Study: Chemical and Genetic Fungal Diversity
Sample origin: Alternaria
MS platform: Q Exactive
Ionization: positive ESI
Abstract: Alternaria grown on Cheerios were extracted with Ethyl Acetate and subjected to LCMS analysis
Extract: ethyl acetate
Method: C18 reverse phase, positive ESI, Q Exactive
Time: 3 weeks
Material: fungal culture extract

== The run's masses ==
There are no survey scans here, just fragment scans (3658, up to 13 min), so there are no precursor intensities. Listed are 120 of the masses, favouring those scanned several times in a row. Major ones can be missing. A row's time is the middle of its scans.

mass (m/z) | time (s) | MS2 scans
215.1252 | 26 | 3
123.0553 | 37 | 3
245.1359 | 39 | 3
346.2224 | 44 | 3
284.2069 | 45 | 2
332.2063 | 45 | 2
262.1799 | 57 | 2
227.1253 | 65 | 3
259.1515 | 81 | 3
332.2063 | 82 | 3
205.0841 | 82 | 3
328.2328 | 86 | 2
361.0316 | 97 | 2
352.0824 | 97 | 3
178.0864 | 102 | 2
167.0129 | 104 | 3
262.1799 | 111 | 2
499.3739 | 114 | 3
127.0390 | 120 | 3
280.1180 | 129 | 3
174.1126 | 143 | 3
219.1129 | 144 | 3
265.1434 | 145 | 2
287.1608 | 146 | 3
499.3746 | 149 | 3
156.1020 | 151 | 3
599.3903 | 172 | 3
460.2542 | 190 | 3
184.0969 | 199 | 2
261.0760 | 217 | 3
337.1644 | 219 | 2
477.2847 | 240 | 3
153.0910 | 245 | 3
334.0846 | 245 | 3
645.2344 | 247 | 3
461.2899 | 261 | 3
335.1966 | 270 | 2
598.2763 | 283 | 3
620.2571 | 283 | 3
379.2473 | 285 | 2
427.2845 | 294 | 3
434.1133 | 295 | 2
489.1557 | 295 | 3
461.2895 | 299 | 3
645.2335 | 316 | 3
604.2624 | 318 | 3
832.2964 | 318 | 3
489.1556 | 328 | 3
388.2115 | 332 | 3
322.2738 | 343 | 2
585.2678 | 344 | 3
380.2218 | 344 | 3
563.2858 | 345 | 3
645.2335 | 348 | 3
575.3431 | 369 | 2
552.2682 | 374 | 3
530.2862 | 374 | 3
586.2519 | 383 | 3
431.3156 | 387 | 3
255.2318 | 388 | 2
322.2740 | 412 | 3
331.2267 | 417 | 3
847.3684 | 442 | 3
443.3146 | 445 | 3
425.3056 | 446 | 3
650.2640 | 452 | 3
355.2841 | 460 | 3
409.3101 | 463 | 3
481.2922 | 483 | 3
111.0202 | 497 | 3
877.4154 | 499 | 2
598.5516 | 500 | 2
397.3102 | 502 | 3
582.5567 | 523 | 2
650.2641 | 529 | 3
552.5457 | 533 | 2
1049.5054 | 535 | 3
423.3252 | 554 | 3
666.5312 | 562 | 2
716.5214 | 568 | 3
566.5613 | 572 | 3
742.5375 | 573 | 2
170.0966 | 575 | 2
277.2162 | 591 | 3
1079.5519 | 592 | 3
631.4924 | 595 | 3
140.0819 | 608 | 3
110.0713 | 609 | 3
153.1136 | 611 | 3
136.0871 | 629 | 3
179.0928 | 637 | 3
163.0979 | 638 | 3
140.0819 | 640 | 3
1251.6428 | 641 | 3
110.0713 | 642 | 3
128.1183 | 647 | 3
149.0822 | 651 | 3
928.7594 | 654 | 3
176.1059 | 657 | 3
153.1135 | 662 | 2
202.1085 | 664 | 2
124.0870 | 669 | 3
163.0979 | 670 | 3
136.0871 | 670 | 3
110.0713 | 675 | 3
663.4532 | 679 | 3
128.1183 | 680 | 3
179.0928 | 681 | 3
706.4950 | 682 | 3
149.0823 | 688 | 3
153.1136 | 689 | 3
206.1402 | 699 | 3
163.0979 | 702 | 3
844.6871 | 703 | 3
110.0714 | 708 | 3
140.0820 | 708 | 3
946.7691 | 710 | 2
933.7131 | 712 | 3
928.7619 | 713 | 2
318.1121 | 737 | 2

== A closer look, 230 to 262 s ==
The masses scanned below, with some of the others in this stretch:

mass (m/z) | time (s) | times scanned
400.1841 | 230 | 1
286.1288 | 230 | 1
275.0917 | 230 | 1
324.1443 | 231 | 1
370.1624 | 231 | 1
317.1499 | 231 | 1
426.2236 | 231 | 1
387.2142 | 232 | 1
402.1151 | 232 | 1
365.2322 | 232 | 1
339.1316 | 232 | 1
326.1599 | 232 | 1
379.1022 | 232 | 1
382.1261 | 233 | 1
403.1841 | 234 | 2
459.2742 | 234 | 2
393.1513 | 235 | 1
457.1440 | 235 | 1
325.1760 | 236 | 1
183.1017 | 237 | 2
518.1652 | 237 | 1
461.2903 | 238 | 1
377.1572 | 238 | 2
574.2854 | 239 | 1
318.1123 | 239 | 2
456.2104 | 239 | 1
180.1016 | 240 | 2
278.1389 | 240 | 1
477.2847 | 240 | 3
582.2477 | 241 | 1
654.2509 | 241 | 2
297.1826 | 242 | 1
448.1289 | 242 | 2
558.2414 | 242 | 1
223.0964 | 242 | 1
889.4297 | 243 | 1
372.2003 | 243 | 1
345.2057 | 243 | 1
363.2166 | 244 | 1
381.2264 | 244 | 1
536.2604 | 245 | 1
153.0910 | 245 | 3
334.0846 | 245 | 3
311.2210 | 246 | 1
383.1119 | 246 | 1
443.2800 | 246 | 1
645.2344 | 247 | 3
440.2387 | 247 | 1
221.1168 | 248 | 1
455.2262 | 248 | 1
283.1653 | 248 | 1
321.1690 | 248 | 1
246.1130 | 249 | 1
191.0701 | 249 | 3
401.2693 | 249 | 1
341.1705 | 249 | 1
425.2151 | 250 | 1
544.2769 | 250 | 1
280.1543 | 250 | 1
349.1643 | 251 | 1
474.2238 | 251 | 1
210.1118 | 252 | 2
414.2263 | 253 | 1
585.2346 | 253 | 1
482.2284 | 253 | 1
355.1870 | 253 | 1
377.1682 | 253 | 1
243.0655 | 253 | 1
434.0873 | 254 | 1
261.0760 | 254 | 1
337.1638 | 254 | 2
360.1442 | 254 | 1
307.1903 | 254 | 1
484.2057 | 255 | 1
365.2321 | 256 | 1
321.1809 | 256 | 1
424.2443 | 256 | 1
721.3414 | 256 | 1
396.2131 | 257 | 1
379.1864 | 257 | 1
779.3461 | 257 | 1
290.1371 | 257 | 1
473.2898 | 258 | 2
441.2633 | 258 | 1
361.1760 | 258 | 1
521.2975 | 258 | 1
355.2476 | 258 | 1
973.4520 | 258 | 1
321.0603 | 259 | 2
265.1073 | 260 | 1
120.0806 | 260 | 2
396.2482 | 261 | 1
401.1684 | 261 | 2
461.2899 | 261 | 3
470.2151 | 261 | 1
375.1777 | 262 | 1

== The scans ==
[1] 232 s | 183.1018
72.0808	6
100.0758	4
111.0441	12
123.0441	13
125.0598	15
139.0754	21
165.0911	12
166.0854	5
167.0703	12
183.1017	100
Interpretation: Ion C10H15O3+, likely [M+H]+ of C10H14O3; structure open. Estimated probability 0.84.
Annotated peaks:
- 111.0441 = C6H7O2+ loss of C4H8O
- 123.0441 = C7H7O2+ loss of C3H8O
- 125.0598 = C7H9O2+ loss of C3H6O
- 139.0754 = C8H11O2+ loss of C2H4O
- 165.0911 = C10H13O2+ loss of H2O
- 167.0703 = C9H11O3+ loss of CH4
- 183.1017 = C10H15O3+ precursor

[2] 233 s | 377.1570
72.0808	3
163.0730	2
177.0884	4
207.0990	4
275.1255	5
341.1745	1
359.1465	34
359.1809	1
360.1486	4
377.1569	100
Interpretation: Ion C18H26NaO7+, likely [M+Na]+ of C18H26O7; structure open. Estimated probability 0.95.
Annotated peaks:
- 163.0730 = C8H12NaO2+
- 177.0884 = C9H14NaO2+
- 207.0990 = C10H16NaO3+
- 275.1255 = C14H20NaO4+
- 359.1465 = C18H24NaO6+ loss of H2O
- 377.1569 = C18H26NaO7+ precursor

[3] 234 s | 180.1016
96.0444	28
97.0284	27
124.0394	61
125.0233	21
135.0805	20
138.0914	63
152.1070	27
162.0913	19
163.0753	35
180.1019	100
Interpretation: Best ion formula, uncertain: C10H14NO2+. Estimated probability 0.87.
Annotated peaks:
- 96.0444 = C5H6NO+ loss of C5H8O
- 97.0284 = C5H5O2+ loss of C5H9N
- 124.0394 = C6H6NO2+ loss of C4H8
- 135.0805 = C9H11O+ loss of CH3NO
- 138.0914 = C8H12NO+ loss of C2H2O
- 152.1070 = C9H14NO+ loss of CO
- 162.0913 = C10H12NO+ loss of H2O
- 163.0753 = C10H11O2+ loss of NH3
- 180.1019 = C10H14NO2+ precursor

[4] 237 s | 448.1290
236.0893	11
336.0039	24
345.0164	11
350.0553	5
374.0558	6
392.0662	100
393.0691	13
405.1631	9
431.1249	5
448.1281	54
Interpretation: Likely metal adduct ion. Estimated probability 0.50.

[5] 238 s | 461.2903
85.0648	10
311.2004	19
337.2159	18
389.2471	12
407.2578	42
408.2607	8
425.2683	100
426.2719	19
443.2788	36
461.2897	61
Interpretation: Ion C27H41O6+, likely [M+H]+ of C27H40O6; structure open. Estimated probability 0.79. Likely class: Steroids and steroid derivatives.
Annotated peaks:
- 85.0648 = C5H9O+
- 311.2004 = C21H27O2+
- 389.2471 = C27H33O2+
- 407.2578 = C27H35O3+ loss of 3 H2O
- 425.2683 = C27H37O4+ loss of 2 H2O
- 443.2788 = C27H39O5+ loss of H2O
- 461.2897 = C27H41O6+ precursor

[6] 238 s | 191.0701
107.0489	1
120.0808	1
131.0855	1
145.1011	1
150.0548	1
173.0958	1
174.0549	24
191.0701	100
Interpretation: Best ion formula, uncertain: C11H11O3+. A better scan would help confirm this.

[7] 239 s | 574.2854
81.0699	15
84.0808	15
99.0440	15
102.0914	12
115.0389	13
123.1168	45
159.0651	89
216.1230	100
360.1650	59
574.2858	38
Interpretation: Best ion formula, uncertain: C27H44NO12+. Estimated probability 0.78.
Annotated peaks:
- 81.0699 = C6H9+
- 84.0808 = C5H10N+
- 99.0440 = C5H7O2+
- 102.0914 = C5H12NO+
- 115.0389 = C5H7O3+
- 123.1168 = C9H15+
- 159.0651 = C7H11O4+
- 216.1230 = C10H18NO4+
- 360.1650 = C16H26NO8+
- 574.2858 = C27H44NO12+ precursor

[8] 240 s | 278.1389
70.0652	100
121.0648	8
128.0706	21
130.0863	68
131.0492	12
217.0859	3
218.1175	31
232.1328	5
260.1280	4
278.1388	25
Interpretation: Ion C15H20NO4+, likely [M+H]+ of C15H19NO4; structure open. Estimated probability 0.97.
Annotated peaks:
- 70.0652 = C4H8N+
- 121.0648 = C8H9O+
- 128.0706 = C6H10NO2+
- 130.0863 = C6H12NO2+
- 131.0492 = C9H7O+
- 218.1175 = C13H16NO2+ loss of C2H4O2
- 232.1328 = C14H18NO2+ loss of CH2O2
- 278.1388 = C15H20NO4+ precursor
Possible structures for C15H19NO4 [M+H]+ (probability):
- COC(=O)C1CCCN1C(=O)C(O)Cc1ccccc1 (in silico), p=0.21
- not listed, p=0.79

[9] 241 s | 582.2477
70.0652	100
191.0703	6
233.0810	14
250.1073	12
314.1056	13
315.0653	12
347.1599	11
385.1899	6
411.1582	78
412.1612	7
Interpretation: By mass alone: 70.0652 C4H8N+. Possible markers: 70.0652 (proline immonium). Ranked ion formulas (unconfirmed): C27H40N3O9S+ 0.27.

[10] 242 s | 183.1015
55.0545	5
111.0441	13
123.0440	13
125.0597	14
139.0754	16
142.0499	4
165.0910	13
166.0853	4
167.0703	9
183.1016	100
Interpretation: Ion C10H15O3+, likely [M+H]+ of C10H14O3; structure open. Estimated probability 0.85.
Annotated peaks:
- 55.0545 = C4H7+
- 111.0441 = C6H7O2+ loss of C4H8O
- 123.0440 = C7H7O2+ loss of C3H8O
- 125.0597 = C7H9O2+ loss of C3H6O
- 139.0754 = C8H11O2+ loss of C2H4O
- 165.0910 = C10H13O2+ loss of H2O
- 167.0703 = C9H11O3+ loss of CH4
- 183.1016 = C10H15O3+ precursor

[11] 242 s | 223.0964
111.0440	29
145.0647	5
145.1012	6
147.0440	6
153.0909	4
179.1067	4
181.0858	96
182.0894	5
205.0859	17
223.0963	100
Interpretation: Ion formula C12H15O4+; adduct and structure open. Estimated probability 1.00.
Annotated peaks:
- 111.0440 = C6H7O2+
- 145.0647 = C10H9O+ loss of C2H6O3
- 145.1012 = C11H13+ loss of CH2O4
- 147.0440 = C9H7O2+ loss of C3H8O2
- 153.0909 = C9H13O2+ loss of C3H2O2
- 181.0858 = C10H13O3+ loss of C2H2O
- 205.0859 = C12H13O3+ loss of H2O
- 223.0963 = C12H15O4+ precursor

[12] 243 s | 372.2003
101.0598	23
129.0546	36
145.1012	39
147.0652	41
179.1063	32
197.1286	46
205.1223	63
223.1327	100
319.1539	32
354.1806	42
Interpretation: Elutes with scan 2, and the two masses fit one molecule, C18H26O7, as [M+Na]+ there and [M+NH4]+ here. The ion is then C18H30NO7+.
Annotated peaks:
- 101.0598 = C5H9O2+
- 129.0546 = C6H9O3+
- 145.1012 = C11H13+
- 147.0652 = C6H11O4+
- 179.1063 = C11H15O2+
- 205.1223 = C13H17O2+
- 223.1327 = C13H19O3+
- 319.1539 = C18H23O5+ loss of 2 H2O + NH3

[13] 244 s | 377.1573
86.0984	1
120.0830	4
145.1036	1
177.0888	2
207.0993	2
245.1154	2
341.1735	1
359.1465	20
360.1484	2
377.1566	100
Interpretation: Ion C18H26NaO7+, likely [M+Na]+ of C18H26O7; structure open. Estimated probability 0.95.
Annotated peaks:
- 177.0888 = C9H14NaO2+
- 207.0993 = C10H16NaO3+
- 245.1154 = C13H18NaO3+
- 359.1465 = C18H24NaO6+ loss of H2O
- 377.1566 = C18H26NaO7+ precursor

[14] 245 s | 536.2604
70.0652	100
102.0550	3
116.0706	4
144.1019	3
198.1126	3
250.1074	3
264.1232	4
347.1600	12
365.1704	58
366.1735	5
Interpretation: Best ion formula, uncertain: C26H38N3O9+. Another ion of the same compound would help confirm this. Estimated probability 0.61.
Annotated peaks:
- 70.0652 = C4H8N+
- 264.1232 = C14H18NO4+
- 347.1600 = C18H23N2O5+
- 365.1704 = C18H25N2O6+

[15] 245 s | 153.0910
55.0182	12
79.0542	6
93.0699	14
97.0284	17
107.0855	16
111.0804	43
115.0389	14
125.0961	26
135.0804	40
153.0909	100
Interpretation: Ion formula C9H13O2+; adduct and structure open. Estimated probability 1.00.
Annotated peaks:
- 55.0182 = C3H3O+ loss of C6H10O
- 79.0542 = C6H7+ loss of C3H6O2
- 93.0699 = C7H9+ loss of C2H4O2
- 97.0284 = C5H5O2+ loss of C4H8
- 107.0855 = C8H11+ loss of CH2O2
- 111.0804 = C7H11O+ loss of C2H2O
- 125.0961 = C8H13O+ loss of CO
- 135.0804 = C9H11O+ loss of H2O
- 153.0909 = C9H13O2+ precursor

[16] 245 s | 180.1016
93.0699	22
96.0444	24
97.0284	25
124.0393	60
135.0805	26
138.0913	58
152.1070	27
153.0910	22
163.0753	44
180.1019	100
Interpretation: Best ion formula, uncertain: C10H14NO2+. Estimated probability 0.87.
Annotated peaks:
- 93.0699 = C7H9+ loss of C3H5NO2
- 96.0444 = C5H6NO+ loss of C5H8O
- 97.0284 = C5H5O2+ loss of C5H9N
- 124.0393 = C6H6NO2+ loss of C4H8
- 135.0805 = C9H11O+ loss of CH3NO
- 138.0913 = C8H12NO+ loss of C2H2O
- 152.1070 = C9H14NO+ loss of CO
- 153.0910 = C9H13O2+ loss of HCN
- 163.0753 = C10H11O2+ loss of NH3
- 180.1019 = C10H14NO2+ precursor

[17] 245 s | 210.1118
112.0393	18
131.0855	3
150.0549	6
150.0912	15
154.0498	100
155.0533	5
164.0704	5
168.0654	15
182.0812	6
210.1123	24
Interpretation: Ion C11H16NO3+, likely [M+H]+ of C11H15NO3; structure open. Estimated probability 0.89.
Annotated peaks:
- 112.0393 = C5H6NO2+ loss of C6H10O
- 150.0549 = C8H8NO2+ loss of C3H8O
- 150.0912 = C9H12NO+ loss of C2H4O2
- 154.0498 = C7H8NO3+ loss of C4H8
- 164.0704 = C9H10NO2+ loss of C2H6O
- 168.0654 = C8H10NO3+ loss of C3H6
- 182.0812 = C9H12NO3+ loss of C2H4
- 210.1123 = C11H16NO3+ precursor

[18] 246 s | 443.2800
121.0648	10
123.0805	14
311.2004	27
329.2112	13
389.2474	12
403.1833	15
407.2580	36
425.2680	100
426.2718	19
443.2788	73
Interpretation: Ion formula C27H39O5+; adduct and structure open. Estimated probability 1.00.
Annotated peaks:
- 121.0648 = C8H9O+
- 123.0805 = C8H11O+
- 311.2004 = C21H27O2+
- 329.2112 = C21H29O3+
- 389.2474 = C27H33O2+ loss of 3 H2O
- 407.2580 = C27H35O3+ loss of 2 H2O
- 425.2680 = C27H37O4+ loss of H2O
- 443.2788 = C27H39O5+ precursor

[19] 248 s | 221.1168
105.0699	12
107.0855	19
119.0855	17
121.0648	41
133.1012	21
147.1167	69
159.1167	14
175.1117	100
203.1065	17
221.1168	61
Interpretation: Ion C13H17O3+, likely [M+H]+ of C13H16O3; structure open. Estimated probability 0.82.
Annotated peaks:
- 105.0699 = C8H9+
- 107.0855 = C8H11+
- 119.0855 = C9H11+
- 121.0648 = C8H9O+
- 133.1012 = C10H13+ loss of C3H4O3
- 147.1167 = C11H15+ loss of C2H2O3
- 159.1167 = C12H15+ loss of CH2O3
- 175.1117 = C12H15O+ loss of CH2O2
- 203.1065 = C13H15O2+ loss of H2O
- 221.1168 = C13H17O3+ precursor

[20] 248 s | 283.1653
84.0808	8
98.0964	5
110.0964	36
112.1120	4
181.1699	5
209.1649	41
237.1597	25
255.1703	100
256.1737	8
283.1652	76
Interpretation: Ion C14H23N2O4+, likely [M+H]+ of C14H22N2O4; structure open. Estimated probability 0.86.
Annotated peaks:
- 84.0808 = C5H10N+
- 98.0964 = C6H12N+
- 110.0964 = C7H12N+
- 112.1120 = C7H14N+
- 181.1699 = C11H21N2+
- 209.1649 = C12H21N2O+ loss of C2H2O3
- 237.1597 = C13H21N2O2+ loss of CH2O2
- 255.1703 = C13H23N2O3+ loss of CO
- 283.1652 = C14H23N2O4+ precursor

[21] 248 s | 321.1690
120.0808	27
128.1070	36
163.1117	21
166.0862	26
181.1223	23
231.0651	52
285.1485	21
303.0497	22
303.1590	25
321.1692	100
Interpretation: Mass differences fit H2O to 303.1590, 2 H2O to 285.1485. By mass alone: 163.1117 C11H15O+, 128.1070 C7H14NO+, 120.0808 C8H10N+. Possible markers: 120.0808 (phenylalanine immonium).

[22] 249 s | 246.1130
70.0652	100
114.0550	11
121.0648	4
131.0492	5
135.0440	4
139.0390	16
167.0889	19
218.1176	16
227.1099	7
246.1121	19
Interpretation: Best ion formula, uncertain: C14H16NO3+. A better scan would help confirm this. Estimated probability 0.90.
Annotated peaks:
- 70.0652 = C4H8N+
- 114.0550 = C5H8NO2+
- 131.0492 = C9H7O+
- 135.0440 = C8H7O2+
- 139.0390 = C7H7O3+
- 218.1176 = C13H16NO2+ loss of CO
- 246.1121 = C14H16NO3+ precursor

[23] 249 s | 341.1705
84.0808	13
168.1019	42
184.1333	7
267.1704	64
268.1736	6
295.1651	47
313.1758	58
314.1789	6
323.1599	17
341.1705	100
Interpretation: Ion C16H25N2O6+, likely [M+H]+ of C16H24N2O6; structure open. Estimated probability 0.87.
Annotated peaks:
- 84.0808 = C5H10N+
- 168.1019 = C9H14NO2+
- 184.1333 = C10H18NO2+
- 267.1704 = C14H23N2O3+ loss of C2H2O3
- 295.1651 = C15H23N2O4+ loss of CH2O2
- 313.1758 = C15H25N2O5+ loss of CO
- 323.1599 = C16H23N2O5+ loss of H2O
- 341.1705 = C16H25N2O6+ precursor

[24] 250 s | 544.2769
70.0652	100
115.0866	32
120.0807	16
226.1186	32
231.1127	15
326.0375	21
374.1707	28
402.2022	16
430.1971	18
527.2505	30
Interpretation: Ion C27H38N5O7+, likely [M+H]+ of C27H37N5O7; structure open. Estimated probability 0.98.
Annotated peaks:
- 70.0652 = C4H8N+
- 115.0866 = C5H11N2O+
- 120.0807 = C8H10N+
- 226.1186 = C10H16N3O3+
- 231.1127 = C13H15N2O2+
- 374.1707 = C19H24N3O5+
- 402.2022 = C21H28N3O5+
- 430.1971 = C22H28N3O6+
- 527.2505 = C27H35N4O7+ loss of NH3
Possible structures for C27H37N5O7 [M+H]+ (probability):
- CC1NC(=O)C(C(C)C)OC(=O)C(Cc2ccccc2)NC(=O)C(CCC(N)=O)NC(=O)C2CCCN2C1=O (in silico), p=0.18
- not listed, p=0.82

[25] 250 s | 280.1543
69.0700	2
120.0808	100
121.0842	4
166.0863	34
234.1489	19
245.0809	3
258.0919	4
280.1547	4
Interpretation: Ion formula C15H22NO4+; adduct and structure open. Estimated probability 1.00.
Annotated peaks:
- 120.0808 = C8H10N+
- 166.0863 = C9H12NO2+
- 234.1489 = C14H20NO2+ loss of CH2O2
- 280.1547 = C15H22NO4+ precursor

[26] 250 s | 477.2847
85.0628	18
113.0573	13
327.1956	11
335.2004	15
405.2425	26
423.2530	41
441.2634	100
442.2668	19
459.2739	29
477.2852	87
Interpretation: Ion formula C27H41O7+; adduct and structure open. Estimated probability 1.00.
Annotated peaks:
- 327.1956 = C21H27O3+
- 405.2425 = C27H33O3+
- 423.2530 = C27H35O4+ loss of 3 H2O
- 441.2634 = C27H37O5+ loss of 2 H2O
- 459.2739 = C27H39O6+ loss of H2O
- 477.2852 = C27H41O7+ precursor

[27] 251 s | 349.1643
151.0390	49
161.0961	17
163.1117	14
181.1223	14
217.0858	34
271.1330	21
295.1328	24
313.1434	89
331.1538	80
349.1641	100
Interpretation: Ion C19H25O6+, likely [M+H]+ of C19H24O6; structure open. Estimated probability 0.80.
Annotated peaks:
- 151.0390 = C8H7O3+
- 161.0961 = C11H13O+
- 163.1117 = C11H15O+
- 181.1223 = C11H17O2+
- 217.0858 = C13H13O3+
- 271.1330 = C17H19O3+ loss of C2H6O3
- 295.1328 = C19H19O3+ loss of 3 H2O
- 313.1434 = C19H21O4+ loss of 2 H2O
- 331.1538 = C19H23O5+ loss of H2O
- 349.1641 = C19H25O6+ precursor

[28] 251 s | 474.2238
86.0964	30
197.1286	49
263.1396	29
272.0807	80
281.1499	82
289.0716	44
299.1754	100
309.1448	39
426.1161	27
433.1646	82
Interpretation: By mass alone: 86.0964 C5H12N+. Possible markers: 86.0964 (leucine or isoleucine immonium).

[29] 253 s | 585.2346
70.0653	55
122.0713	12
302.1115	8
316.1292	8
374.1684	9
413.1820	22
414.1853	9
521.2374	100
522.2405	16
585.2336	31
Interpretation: By mass alone: 122.0713 C6H8N3+, 70.0653 C4H8N+. Possible markers: 70.0653 (proline immonium).

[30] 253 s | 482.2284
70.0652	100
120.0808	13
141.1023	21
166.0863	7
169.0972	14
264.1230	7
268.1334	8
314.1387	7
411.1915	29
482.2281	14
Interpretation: Ion C26H32N3O6+, likely [M+H]+ of C26H31N3O6; structure open. Estimated probability 0.98.
Annotated peaks:
- 70.0652 = C4H8N+
- 120.0808 = C8H10N+
- 141.1023 = C7H13N2O+
- 166.0863 = C9H12NO2+
- 169.0972 = C8H13N2O2+
- 264.1230 = C14H18NO4+
- 268.1334 = C17H18NO2+
- 314.1387 = C18H20NO4+
- 411.1915 = C23H27N2O5+ loss of C3H5NO
- 482.2281 = C26H32N3O6+ precursor

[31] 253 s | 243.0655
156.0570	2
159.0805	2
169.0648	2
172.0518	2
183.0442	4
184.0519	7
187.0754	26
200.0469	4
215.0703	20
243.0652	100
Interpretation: Ion formula C14H11O4+; adduct and structure open. Estimated probability 1.00.
Annotated peaks:
- 159.0805 = C11H11O+ loss of C3O3
- 169.0648 = C12H9O+ loss of C2H2O3
- 183.0442 = C12H7O2+ loss of C2H4O2
- 184.0519 = C12H8O2+•
- 187.0754 = C12H11O2+ loss of C2O2
- 200.0469 = C12H8O3+•
- 215.0703 = C13H11O3+ loss of CO
- 243.0652 = C14H11O4+ precursor

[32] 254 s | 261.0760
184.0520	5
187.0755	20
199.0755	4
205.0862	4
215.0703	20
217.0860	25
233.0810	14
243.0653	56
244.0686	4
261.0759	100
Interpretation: Ion formula C14H13O5+; adduct and structure open. Estimated probability 1.00.
Annotated peaks:
- 187.0755 = C12H11O2+ loss of C2H2O3
- 199.0755 = C13H11O2+ loss of CH2O3
- 205.0862 = C12H13O3+ loss of C2O2
- 215.0703 = C13H11O3+ loss of CH2O2
- 217.0860 = C13H13O3+ loss of CO2
- 233.0810 = C13H13O4+ loss of CO
- 243.0653 = C14H11O4+ loss of H2O
- 261.0759 = C14H13O5+ precursor

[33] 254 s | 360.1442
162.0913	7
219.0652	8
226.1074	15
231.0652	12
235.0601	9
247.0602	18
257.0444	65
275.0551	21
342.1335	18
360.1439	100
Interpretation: Ion C19H22NO6+, likely [M+H]+ of C19H21NO6; structure open. Estimated probability 0.82.
Annotated peaks:
- 162.0913 = C10H12NO+
- 219.0652 = C12H11O4+
- 226.1074 = C11H16NO4+
- 231.0652 = C13H11O4+
- 235.0601 = C12H11O5+
- 247.0602 = C13H11O5+
- 257.0444 = C14H9O5+
- 275.0551 = C14H11O6+ loss of C5H11N
- 342.1335 = C19H20NO5+ loss of H2O
- 360.1439 = C19H22NO6+ precursor

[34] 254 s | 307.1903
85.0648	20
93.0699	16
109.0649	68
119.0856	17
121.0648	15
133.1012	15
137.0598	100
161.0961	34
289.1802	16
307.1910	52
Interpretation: Ion formula C18H27O4+; adduct and structure open. Estimated probability 0.99.
Annotated peaks:
- 85.0648 = C5H9O+
- 93.0699 = C7H9+
- 109.0649 = C7H9O+
- 119.0856 = C9H11+
- 121.0648 = C8H9O+
- 133.1012 = C10H13+
- 137.0598 = C8H9O2+
- 161.0961 = C11H13O+
- 289.1802 = C18H25O3+ loss of H2O
- 307.1910 = C18H27O4+ precursor

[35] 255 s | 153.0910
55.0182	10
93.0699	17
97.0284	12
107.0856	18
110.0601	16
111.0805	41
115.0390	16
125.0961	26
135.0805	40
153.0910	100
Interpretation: Ion formula C9H13O2+; adduct and structure open. Estimated probability 1.00.
Annotated peaks:
- 55.0182 = C3H3O+ loss of C6H10O
- 93.0699 = C7H9+ loss of C2H4O2
- 97.0284 = C5H5O2+ loss of C4H8
- 107.0856 = C8H11+ loss of CH2O2
- 111.0805 = C7H11O+ loss of C2H2O
- 125.0961 = C8H13O+ loss of CO
- 135.0805 = C9H11O+ loss of H2O
- 153.0910 = C9H13O2+ precursor

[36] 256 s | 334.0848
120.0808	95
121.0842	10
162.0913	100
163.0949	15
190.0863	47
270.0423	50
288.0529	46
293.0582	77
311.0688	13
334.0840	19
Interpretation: By mass alone: 120.0808 C8H10N+. Possible markers: 120.0808 (phenylalanine immonium). Ranked ion formulas (unconfirmed): C15H16N3O4S+ 0.17.

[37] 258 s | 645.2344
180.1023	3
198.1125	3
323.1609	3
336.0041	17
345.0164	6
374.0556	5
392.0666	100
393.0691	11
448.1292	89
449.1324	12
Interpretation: Best ion formula, uncertain: C33H39O13+. The selected precursor is its M+2 isotope peak.

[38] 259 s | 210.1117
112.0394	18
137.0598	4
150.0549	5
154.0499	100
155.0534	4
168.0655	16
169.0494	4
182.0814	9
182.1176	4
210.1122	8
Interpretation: Ion C11H16NO3+, likely [M+H]+ of C11H15NO3; structure open. Estimated probability 0.90.
Annotated peaks:
- 112.0394 = C5H6NO2+ loss of C6H10O
- 137.0598 = C8H9O2+ loss of C3H7NO
- 150.0549 = C8H8NO2+ loss of C3H8O
- 154.0499 = C7H8NO3+ loss of C4H8
- 168.0655 = C8H10NO3+ loss of C3H6
- 182.0814 = C9H12NO3+ loss of C2H4
- 182.1176 = C10H16NO2+ loss of CO
- 210.1122 = C11H16NO3+ precursor

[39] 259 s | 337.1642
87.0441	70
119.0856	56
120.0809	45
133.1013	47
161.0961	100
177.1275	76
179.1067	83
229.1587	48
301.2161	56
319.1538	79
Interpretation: Formula only (level 4): C18H24O6, [M+H]+.
Annotated peaks:
- 87.0441 = C4H7O2+
- 119.0856 = C9H11+
- 133.1013 = C10H13+
- 161.0961 = C11H13O+
- 177.1275 = C12H17O+
- 179.1067 = C11H15O2+
- 229.1587 = C16H21O+
- 319.1538 = C18H23O5+ loss of H2O

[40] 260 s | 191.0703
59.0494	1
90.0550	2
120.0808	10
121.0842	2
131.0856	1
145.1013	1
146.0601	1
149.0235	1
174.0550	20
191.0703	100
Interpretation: By mass alone: 131.0856 C10H11+, 59.0494 C3H7O+.

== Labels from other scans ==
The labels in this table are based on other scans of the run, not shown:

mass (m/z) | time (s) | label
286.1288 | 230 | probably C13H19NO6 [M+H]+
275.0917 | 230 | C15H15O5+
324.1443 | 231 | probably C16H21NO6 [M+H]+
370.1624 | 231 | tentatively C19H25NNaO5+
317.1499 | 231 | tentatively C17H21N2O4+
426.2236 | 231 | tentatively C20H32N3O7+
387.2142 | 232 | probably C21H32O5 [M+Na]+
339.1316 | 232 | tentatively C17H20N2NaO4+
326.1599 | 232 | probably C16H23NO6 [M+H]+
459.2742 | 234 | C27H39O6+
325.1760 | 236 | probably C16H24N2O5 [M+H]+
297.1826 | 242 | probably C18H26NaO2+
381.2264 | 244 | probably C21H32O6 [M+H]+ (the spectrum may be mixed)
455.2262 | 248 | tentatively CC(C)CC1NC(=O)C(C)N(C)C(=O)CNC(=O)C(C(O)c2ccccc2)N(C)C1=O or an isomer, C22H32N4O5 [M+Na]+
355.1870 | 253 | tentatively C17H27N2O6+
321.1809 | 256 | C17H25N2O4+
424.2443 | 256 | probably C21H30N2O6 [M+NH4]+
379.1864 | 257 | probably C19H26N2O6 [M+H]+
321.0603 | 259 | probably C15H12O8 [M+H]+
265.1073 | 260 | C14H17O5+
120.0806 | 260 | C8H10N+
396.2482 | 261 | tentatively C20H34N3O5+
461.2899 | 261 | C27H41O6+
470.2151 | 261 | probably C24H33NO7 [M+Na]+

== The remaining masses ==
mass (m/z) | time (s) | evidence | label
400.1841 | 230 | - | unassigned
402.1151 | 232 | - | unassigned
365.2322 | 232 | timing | probably [M+H]+ of the molecule that gives 387.2142 (C21H32O5)
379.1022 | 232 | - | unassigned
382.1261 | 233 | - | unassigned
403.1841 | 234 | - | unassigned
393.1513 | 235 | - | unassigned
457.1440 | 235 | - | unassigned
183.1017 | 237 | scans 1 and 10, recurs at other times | probably C10H14O3 [M+H]+ (perhaps background, or a peak's tail)
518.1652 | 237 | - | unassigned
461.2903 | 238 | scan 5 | probably C27H40O6 [M+H]+
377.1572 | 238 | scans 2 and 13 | probably C18H26O7 [M+Na]+
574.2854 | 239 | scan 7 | tentatively C27H44NO12+
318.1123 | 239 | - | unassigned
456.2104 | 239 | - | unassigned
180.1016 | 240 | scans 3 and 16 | tentatively C10H14NO2+
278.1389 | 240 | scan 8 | probably C15H19NO4 [M+H]+
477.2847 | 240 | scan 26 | C27H41O7+
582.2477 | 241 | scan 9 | unassigned
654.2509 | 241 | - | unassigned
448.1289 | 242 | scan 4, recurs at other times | probably a metal adduct ion (perhaps background, or a peak's tail)
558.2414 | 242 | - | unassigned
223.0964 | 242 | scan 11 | C12H15O4+
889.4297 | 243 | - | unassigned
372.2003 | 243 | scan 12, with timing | probably [M+NH4]+ of the molecule that gives 377.1572 (C18H26O7)
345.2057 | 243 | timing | probably [M+H-2H2O]+ of the molecule that gives 381.2264 (C21H32O6)
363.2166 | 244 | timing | probably [M+H-H2O]+ of the molecule that gives 381.2264 (C21H32O6)
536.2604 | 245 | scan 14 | tentatively C26H38N3O9+
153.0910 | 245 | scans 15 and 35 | C9H13O2+
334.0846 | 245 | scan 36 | unassigned
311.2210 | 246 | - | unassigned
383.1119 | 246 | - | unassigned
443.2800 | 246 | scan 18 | C27H39O5+
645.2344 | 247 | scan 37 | perhaps an isotope peak of C33H39O13+
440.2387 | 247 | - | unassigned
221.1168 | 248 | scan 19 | probably C13H16O3 [M+H]+
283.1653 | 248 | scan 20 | probably C14H22N2O4 [M+H]+
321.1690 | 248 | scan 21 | unassigned
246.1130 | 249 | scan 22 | tentatively C14H16NO3+
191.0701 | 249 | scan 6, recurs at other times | tentatively C11H11O3+ (perhaps background, or a peak's tail)
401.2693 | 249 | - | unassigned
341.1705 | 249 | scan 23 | probably C16H24N2O6 [M+H]+
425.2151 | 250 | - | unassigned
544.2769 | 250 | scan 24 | probably C27H37N5O7 [M+H]+
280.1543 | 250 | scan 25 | C15H22NO4+
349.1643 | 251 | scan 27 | probably C19H24O6 [M+H]+
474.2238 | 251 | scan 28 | unassigned
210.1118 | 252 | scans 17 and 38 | probably C11H15NO3 [M+H]+
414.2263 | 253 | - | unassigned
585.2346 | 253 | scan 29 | unassigned
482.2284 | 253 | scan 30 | probably C26H31N3O6 [M+H]+
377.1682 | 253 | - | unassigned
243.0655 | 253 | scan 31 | C14H11O4+
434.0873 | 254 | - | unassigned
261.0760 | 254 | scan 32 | C14H13O5+
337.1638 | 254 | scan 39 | probably C18H24O6 [M+H]+
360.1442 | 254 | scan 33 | probably C19H21NO6 [M+H]+
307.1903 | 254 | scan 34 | C18H27O4+
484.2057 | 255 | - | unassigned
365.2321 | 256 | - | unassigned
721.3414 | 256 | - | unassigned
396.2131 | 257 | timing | probably [M+NH4]+ of the molecule that gives 379.1864 (C19H26N2O6)
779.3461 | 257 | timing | probably [2M+Na]+ of the molecule that gives 379.1864 (C19H26N2O6)
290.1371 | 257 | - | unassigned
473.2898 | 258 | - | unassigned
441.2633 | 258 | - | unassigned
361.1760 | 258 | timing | probably [M+H-H2O]+ of the molecule that gives 379.1864 (C19H26N2O6)
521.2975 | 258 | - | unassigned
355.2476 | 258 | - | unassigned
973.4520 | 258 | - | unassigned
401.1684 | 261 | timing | probably [M+Na]+ of the molecule that gives 379.1864 (C19H26N2O6)
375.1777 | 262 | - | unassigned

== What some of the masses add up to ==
- At 232 s, 2 masses probably come from one molecule, C21H32O5: 387.2142 [M+Na]+ and 365.2322 [M+H]+.
- At 238 s, 2 masses probably come from one molecule, C18H26O7: 377.1572 [M+Na]+ and 372.2003 [M+NH4]+.
- At 244 s, 3 masses probably come from one molecule, C21H32O6: 381.2264 [M+H]+, 363.2166 [M+H-H2O]+ and 345.2057 [M+H-2H2O]+.
- At 257 s, 5 masses probably come from one molecule, C19H26N2O6: 379.1864 [M+H]+, 401.1684 [M+Na]+, 396.2131 [M+NH4]+, 361.1760 [M+H-H2O]+ and 779.3461 [2M+Na]+.